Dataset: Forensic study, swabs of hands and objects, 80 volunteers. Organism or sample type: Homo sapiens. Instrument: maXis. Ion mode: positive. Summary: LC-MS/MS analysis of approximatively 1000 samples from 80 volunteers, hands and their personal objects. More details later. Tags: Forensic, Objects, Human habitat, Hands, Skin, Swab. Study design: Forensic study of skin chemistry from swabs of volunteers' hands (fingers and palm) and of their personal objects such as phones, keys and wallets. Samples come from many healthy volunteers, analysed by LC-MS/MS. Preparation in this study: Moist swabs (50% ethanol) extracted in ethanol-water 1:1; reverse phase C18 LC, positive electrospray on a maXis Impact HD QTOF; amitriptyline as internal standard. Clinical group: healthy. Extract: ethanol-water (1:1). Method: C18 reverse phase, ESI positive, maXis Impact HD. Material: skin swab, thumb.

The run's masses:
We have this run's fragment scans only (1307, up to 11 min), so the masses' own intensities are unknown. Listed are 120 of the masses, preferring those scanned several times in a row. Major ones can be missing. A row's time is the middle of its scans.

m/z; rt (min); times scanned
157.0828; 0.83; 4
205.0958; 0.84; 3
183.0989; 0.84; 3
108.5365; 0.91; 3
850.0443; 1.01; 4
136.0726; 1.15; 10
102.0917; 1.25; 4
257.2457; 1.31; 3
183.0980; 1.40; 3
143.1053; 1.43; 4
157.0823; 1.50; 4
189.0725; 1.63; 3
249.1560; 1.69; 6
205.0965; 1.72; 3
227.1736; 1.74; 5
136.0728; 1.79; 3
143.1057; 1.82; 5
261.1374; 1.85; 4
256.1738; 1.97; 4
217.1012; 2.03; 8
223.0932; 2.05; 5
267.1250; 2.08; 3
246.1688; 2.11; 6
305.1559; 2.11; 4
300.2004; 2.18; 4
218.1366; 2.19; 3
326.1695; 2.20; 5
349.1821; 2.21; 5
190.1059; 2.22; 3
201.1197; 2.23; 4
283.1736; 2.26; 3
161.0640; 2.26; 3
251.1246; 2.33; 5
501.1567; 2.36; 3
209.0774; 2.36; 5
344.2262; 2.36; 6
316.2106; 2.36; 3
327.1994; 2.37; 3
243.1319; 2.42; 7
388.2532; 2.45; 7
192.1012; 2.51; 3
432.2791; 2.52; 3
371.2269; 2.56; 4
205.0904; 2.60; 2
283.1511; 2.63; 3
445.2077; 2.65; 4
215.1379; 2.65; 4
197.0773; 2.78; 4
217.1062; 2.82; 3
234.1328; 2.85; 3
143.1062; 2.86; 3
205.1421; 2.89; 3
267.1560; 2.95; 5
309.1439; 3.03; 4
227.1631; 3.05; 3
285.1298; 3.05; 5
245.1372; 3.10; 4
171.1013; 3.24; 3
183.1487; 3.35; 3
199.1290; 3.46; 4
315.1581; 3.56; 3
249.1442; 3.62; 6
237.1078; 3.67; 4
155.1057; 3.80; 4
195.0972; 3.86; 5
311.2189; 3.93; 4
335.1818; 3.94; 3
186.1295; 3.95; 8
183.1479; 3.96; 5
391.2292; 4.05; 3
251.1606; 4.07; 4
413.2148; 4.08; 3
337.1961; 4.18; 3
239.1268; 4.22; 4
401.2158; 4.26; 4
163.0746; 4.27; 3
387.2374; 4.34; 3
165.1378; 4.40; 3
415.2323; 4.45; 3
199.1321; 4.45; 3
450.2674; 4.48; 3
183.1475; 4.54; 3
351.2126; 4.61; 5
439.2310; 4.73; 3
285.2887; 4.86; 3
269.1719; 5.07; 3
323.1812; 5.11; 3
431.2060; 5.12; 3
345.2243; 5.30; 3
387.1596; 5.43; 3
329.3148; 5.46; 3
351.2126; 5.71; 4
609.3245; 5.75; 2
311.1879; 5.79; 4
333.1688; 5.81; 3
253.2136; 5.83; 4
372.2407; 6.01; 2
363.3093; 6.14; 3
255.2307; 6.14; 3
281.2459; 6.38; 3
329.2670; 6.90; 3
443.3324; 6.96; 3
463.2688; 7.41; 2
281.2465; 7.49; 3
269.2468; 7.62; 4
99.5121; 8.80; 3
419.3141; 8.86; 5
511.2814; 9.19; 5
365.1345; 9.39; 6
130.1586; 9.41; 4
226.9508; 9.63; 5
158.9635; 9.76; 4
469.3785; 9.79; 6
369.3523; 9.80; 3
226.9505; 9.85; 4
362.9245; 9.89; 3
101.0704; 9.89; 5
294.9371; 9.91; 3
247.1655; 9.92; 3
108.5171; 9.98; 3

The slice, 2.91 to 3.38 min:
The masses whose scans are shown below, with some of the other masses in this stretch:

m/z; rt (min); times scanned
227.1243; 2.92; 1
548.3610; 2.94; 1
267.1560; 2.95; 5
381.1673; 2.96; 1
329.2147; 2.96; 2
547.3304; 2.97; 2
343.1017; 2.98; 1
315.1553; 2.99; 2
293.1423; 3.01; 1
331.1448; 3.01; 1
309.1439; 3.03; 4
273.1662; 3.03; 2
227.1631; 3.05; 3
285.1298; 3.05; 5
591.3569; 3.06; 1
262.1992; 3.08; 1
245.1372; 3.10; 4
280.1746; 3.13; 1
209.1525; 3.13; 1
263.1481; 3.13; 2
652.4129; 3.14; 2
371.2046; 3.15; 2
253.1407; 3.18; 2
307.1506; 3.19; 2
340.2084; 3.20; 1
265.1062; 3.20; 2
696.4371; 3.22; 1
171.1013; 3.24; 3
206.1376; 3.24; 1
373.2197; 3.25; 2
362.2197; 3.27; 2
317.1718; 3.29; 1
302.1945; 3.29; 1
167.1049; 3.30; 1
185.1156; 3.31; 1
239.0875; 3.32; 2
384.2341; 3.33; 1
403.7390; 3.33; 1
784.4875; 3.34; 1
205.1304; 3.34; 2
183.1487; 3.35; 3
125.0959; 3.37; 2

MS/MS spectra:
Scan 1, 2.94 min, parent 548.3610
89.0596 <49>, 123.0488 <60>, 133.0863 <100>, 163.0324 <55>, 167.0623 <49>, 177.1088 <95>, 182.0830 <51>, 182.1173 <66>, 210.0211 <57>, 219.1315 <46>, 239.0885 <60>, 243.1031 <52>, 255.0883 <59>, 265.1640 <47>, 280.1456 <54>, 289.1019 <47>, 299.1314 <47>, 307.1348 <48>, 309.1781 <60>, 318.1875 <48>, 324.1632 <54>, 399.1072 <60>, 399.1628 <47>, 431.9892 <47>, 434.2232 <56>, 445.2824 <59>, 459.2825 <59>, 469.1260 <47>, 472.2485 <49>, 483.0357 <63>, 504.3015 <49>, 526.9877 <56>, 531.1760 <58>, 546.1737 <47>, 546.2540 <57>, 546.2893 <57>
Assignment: Tentative composition C24H54NO12+. This spectrum alone may not be enough to confirm it.

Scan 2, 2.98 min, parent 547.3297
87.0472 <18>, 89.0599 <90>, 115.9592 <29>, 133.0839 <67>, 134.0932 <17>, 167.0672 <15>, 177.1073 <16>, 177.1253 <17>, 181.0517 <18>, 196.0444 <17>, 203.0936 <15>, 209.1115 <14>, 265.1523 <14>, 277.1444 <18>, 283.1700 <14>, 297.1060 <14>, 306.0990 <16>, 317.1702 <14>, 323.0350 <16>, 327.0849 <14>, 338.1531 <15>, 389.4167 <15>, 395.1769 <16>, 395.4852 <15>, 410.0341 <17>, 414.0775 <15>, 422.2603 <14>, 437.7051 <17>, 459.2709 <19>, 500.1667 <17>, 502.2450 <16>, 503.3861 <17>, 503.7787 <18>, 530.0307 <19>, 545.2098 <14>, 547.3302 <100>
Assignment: [M+H]+ of C24H50O13, probably dodecaethylene glycol, OCCOCCOCCOCCOCCOCCOCCOCCOCCOCCOCCOCCO. Some main peaks are unassigned, so the spectrum may be mixed.

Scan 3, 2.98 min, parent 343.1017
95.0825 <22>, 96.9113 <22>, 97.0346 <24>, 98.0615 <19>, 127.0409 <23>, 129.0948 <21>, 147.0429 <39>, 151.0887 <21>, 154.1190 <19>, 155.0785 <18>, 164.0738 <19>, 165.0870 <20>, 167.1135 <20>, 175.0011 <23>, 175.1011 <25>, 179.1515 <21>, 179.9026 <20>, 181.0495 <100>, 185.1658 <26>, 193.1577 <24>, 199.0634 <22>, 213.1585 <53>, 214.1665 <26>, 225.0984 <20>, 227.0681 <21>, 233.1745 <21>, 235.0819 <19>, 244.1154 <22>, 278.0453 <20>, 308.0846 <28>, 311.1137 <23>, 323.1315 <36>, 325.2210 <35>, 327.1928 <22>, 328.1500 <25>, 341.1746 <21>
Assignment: Tentative composition C15H19O9+. Some main peaks are unassigned, so the spectrum may be mixed.

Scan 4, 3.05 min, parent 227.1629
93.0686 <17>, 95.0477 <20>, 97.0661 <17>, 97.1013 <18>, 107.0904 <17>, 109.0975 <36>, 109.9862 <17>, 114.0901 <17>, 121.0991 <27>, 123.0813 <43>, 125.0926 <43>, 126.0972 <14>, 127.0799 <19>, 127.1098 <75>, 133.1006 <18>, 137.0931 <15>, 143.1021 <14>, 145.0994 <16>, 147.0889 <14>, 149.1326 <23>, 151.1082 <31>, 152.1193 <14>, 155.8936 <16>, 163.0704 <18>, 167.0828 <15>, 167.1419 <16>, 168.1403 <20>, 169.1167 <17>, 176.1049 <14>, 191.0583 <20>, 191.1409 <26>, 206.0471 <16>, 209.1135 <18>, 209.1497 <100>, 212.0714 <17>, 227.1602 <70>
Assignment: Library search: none. No formula scored well. Neutral losses: 2 H2O to 191.1409, C2H4O2 to 167.1419. Small ions: 149.1326 C11H17+, 97.1013 C7H13+.

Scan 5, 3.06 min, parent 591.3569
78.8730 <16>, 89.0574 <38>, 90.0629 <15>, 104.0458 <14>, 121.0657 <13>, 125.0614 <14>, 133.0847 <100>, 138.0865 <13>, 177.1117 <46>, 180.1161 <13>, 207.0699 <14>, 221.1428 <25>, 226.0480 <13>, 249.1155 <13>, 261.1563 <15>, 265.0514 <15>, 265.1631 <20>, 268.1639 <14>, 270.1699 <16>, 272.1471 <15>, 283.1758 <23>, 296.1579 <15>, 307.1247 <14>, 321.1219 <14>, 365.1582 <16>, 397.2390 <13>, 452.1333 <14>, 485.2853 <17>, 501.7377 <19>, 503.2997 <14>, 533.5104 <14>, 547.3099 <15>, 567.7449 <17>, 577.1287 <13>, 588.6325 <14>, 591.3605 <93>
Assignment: Tentative composition C26H55O14+. A better scan would help confirm this. Some main peaks are unassigned, so the spectrum may be mixed.

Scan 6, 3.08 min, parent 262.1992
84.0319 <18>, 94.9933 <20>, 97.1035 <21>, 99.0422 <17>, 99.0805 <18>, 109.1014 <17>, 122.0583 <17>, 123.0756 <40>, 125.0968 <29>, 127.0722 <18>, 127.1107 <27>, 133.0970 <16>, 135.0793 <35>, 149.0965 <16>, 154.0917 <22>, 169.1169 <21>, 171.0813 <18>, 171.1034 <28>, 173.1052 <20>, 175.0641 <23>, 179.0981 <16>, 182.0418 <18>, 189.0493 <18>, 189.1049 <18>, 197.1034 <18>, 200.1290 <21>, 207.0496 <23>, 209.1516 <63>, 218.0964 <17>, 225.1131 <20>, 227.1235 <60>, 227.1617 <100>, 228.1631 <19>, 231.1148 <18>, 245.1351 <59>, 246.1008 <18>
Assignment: Tentative composition C13H28NO4+. A better scan would help confirm this. Some main peaks are unassigned, so the spectrum may be mixed.

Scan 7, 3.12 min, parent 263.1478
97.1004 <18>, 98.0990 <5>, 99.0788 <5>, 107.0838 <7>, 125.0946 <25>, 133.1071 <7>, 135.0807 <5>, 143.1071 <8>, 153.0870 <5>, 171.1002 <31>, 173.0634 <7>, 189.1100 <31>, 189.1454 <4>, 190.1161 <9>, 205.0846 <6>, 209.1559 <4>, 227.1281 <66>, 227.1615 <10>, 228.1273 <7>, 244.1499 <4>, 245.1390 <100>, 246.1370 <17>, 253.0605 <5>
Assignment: Likely formula C12H22O6 ([M+H]+, ion C12H23O6+). (p = 0.96) Class: Hydroxy acids and derivatives.

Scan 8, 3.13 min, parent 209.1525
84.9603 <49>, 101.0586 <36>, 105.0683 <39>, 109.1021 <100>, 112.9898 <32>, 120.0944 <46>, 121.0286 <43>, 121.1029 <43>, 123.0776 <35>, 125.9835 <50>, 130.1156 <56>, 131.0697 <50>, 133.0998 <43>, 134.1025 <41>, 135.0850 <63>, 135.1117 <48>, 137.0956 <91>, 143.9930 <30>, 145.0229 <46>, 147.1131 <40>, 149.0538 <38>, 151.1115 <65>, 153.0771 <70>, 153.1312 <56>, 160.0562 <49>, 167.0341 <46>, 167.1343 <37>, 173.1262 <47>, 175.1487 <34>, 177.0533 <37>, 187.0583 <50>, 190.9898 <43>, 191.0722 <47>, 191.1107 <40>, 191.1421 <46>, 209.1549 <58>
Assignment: Ion formula C13H21O2+; adduct and structure open. Some main peaks are unassigned, so the spectrum may be mixed.

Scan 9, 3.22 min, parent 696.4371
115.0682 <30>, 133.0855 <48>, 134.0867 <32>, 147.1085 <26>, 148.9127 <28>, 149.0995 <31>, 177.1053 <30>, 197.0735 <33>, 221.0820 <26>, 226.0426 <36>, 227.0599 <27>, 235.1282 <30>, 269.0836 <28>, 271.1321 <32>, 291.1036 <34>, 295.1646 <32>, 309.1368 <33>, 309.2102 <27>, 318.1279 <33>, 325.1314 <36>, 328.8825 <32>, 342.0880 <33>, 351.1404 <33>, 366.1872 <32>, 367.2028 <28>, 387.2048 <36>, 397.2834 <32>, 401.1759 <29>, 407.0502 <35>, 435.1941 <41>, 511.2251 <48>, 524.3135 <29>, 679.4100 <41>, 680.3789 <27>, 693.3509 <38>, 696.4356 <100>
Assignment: Tentative composition C30H66NO16+. A better scan would help confirm this.

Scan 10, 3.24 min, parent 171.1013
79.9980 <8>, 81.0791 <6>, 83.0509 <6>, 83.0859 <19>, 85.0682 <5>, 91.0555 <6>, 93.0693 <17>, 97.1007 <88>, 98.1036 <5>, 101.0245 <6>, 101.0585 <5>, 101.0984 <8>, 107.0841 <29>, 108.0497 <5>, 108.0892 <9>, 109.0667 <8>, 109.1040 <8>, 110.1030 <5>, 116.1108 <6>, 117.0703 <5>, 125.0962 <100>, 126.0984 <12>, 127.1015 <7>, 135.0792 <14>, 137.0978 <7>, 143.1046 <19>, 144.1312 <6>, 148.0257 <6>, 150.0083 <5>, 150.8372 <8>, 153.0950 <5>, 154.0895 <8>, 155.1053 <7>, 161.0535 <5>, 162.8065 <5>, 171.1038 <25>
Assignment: Ion formula C9H15O3+; adduct and structure open. (p = 0.98).
Candidates for C9H14O3 [M+H]+, with the chance of each: 3-butyl-3-methyloxolane-2,5-dione, CCCCC1(C)CC(=O)OC1=O: 0.05 | 3,3,4,4-tetramethyloxane-2,6-dione, CC1(C)CC(=O)OC(=O)C1(C)C: 0.05 | 3-methyl-3-propyloxane-2,6-dione, CCCC1(C)CCC(=O)OC1=O: 0.03 | other: 0.87

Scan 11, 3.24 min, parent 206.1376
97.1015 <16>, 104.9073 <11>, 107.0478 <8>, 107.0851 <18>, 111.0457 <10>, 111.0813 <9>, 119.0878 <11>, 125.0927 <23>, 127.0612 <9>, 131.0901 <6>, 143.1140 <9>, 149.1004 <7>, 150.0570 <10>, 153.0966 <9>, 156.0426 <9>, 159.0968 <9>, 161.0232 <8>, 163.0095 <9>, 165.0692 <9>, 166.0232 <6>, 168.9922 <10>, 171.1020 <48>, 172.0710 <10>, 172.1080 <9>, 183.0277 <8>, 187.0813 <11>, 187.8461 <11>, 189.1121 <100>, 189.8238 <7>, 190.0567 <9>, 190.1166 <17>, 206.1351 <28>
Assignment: Ion formula C9H20NO4+; adduct and structure open. (p = 0.97)

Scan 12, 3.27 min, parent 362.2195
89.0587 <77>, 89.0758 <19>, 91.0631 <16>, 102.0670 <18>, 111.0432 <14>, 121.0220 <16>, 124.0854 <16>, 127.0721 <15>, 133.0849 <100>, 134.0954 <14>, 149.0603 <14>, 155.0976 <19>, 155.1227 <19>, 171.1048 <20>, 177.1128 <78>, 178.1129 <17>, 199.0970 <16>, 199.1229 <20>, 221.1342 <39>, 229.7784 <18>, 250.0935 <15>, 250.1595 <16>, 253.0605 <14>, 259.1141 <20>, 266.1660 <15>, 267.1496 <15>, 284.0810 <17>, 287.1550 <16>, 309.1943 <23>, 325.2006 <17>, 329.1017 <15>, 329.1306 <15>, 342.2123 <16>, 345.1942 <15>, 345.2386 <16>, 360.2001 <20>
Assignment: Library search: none. Tentative formulas, best first: C16H33N3O4P+, score 0.08. Neutral losses: NH3 to 345.1942, HF to 342.2123. Small ions: 134.0954 C9H12N+, 89.0587 C4H9O2+.

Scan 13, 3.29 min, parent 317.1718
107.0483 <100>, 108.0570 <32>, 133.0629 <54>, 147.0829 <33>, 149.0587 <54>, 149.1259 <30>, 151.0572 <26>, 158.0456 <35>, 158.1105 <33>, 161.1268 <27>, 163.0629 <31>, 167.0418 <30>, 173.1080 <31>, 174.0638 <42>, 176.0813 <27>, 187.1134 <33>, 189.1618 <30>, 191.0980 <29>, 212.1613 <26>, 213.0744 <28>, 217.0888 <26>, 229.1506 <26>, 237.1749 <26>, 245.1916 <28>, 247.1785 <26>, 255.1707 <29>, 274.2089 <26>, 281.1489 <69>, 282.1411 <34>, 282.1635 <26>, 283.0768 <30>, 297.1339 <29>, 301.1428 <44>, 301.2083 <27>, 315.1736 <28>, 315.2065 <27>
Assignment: Tentative composition C19H25O4+. A better scan would help confirm this. Some main peaks are unassigned, so the spectrum may be mixed.

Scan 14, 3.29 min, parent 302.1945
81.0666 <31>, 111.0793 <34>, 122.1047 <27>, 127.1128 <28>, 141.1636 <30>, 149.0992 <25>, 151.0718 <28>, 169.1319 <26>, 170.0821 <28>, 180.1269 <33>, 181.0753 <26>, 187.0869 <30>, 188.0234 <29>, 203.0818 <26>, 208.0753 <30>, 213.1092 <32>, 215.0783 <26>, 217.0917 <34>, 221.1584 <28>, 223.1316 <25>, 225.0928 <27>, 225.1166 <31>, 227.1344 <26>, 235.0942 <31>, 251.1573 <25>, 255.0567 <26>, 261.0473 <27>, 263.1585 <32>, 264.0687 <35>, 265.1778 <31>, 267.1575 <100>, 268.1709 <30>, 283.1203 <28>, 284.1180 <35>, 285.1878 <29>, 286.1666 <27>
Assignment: Ion formula C15H28NO5+; adduct and structure open. A better scan would help confirm this. Some main peaks are unassigned, so the spectrum may be mixed.

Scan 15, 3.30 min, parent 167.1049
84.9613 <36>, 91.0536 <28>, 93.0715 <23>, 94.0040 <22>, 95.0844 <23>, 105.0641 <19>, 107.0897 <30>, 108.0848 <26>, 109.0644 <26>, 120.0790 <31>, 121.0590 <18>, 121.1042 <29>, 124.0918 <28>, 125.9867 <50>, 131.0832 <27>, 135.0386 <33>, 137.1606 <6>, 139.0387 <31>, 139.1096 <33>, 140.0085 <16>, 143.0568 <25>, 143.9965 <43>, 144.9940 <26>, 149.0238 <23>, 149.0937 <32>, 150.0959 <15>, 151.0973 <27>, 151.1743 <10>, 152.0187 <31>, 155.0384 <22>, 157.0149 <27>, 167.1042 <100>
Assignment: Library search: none. No formula scored well. Neutral losses: H2O to 149.0937, CO to 139.1096, 2 H2O to 131.0832. Small ions: 91.0536 C7H7+.

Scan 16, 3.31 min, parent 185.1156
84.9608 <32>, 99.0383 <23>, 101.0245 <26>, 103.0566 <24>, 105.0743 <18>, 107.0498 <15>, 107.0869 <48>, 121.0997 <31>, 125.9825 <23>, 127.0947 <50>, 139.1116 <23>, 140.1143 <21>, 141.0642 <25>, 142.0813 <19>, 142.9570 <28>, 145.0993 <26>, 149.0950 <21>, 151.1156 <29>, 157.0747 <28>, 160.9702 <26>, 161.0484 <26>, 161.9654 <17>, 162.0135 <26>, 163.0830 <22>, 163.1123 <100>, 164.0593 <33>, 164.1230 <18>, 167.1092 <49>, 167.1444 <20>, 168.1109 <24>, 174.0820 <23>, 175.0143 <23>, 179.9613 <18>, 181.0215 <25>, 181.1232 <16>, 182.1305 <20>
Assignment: Ion formula C10H17O3+; adduct and structure open. A better scan would help confirm this. Some main peaks are unassigned, so the spectrum may be mixed.

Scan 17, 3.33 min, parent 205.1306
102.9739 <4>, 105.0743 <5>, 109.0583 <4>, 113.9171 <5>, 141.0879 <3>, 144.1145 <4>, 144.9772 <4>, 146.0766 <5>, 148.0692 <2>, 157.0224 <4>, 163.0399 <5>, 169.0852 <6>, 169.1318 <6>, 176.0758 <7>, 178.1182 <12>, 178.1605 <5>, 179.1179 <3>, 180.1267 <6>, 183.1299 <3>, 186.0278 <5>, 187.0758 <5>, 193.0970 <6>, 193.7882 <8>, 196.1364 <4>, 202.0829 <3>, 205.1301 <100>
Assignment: Ion formula C10H18N2NaO+; adduct and structure open. This ion alone may not settle the call.

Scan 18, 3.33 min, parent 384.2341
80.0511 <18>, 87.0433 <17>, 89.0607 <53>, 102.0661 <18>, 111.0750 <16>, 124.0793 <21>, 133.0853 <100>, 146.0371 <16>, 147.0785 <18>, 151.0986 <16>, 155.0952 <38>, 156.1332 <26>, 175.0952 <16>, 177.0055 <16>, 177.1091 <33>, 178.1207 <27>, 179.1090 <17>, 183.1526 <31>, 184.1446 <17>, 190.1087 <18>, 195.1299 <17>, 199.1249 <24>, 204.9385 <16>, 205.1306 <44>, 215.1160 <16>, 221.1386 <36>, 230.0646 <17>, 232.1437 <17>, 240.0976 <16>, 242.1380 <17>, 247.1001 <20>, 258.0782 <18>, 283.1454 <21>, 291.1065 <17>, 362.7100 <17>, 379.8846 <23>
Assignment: Tentative composition C18H35NNaO6+. This ion alone may not settle the call.

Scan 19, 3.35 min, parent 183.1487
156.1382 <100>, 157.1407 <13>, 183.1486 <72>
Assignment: Likely formula C10H18N2O ([M+H]+, ion C10H19N2O+). A better scan would help confirm this. (p = 0.92)

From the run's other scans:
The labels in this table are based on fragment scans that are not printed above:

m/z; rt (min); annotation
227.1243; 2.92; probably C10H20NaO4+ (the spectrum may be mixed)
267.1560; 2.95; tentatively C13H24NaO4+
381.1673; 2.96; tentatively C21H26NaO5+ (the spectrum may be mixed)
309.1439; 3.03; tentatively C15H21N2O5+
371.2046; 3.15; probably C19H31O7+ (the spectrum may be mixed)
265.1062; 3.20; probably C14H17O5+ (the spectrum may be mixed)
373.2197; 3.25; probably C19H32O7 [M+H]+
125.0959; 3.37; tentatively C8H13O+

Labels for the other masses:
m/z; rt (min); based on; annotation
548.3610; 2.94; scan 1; tentatively C24H54NO12+
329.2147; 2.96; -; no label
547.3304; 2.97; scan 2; likely dodecaethylene glycol, C24H50O13 [M+H]+ (the spectrum may be mixed), usually a lab contaminant
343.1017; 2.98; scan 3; tentatively C15H19O9+ (the spectrum may be mixed)
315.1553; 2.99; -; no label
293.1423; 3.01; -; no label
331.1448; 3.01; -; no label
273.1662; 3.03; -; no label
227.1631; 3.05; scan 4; no label
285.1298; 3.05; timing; probably [M+Na]+ of the molecule that gives 263.1481 (C12H22O6)
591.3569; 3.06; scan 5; tentatively C26H55O14+ (the spectrum may be mixed)
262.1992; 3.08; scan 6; tentatively C13H28NO4+ (the spectrum may be mixed)
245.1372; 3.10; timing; probably [M+H-H2O]+ of the molecule that gives 263.1481 (C12H22O6)
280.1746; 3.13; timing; probably [M+NH4]+ of the molecule that gives 263.1481 (C12H22O6)
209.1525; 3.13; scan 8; probably C13H21O2+ (the spectrum may be mixed)
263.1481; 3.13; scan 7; probably C12H22O6 [M+H]+
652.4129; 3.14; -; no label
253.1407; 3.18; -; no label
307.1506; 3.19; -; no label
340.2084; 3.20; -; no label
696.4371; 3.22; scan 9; tentatively C30H66NO16+
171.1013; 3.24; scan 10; C9H15O3+
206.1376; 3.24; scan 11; C9H20NO4+
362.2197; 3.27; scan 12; no label
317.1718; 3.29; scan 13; tentatively C19H25O4+ (the spectrum may be mixed)
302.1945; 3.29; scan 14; probably C15H28NO5+ (the spectrum may be mixed)
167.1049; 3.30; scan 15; no label
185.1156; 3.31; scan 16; probably C10H17O3+ (the spectrum may be mixed)
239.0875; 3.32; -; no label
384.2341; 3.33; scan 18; tentatively C18H35NNaO6+
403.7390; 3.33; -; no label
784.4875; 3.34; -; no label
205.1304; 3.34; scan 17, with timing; probably [M+Na]+ of the molecule that gives 183.1487 (C10H18N2O)
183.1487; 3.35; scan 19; probably C10H18N2O [M+H]+

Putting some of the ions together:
- At 3.13 min, 4 masses probably come from one molecule, C12H22O6: 263.1481 [M+H]+, 285.1298 [M+Na]+, 280.1746 [M+NH4]+ and 245.1372 [M+H-H2O]+.
- At 3.35 min, 2 masses probably come from one molecule, C10H18N2O: 183.1487 [M+H]+ and 205.1304 [M+Na]+.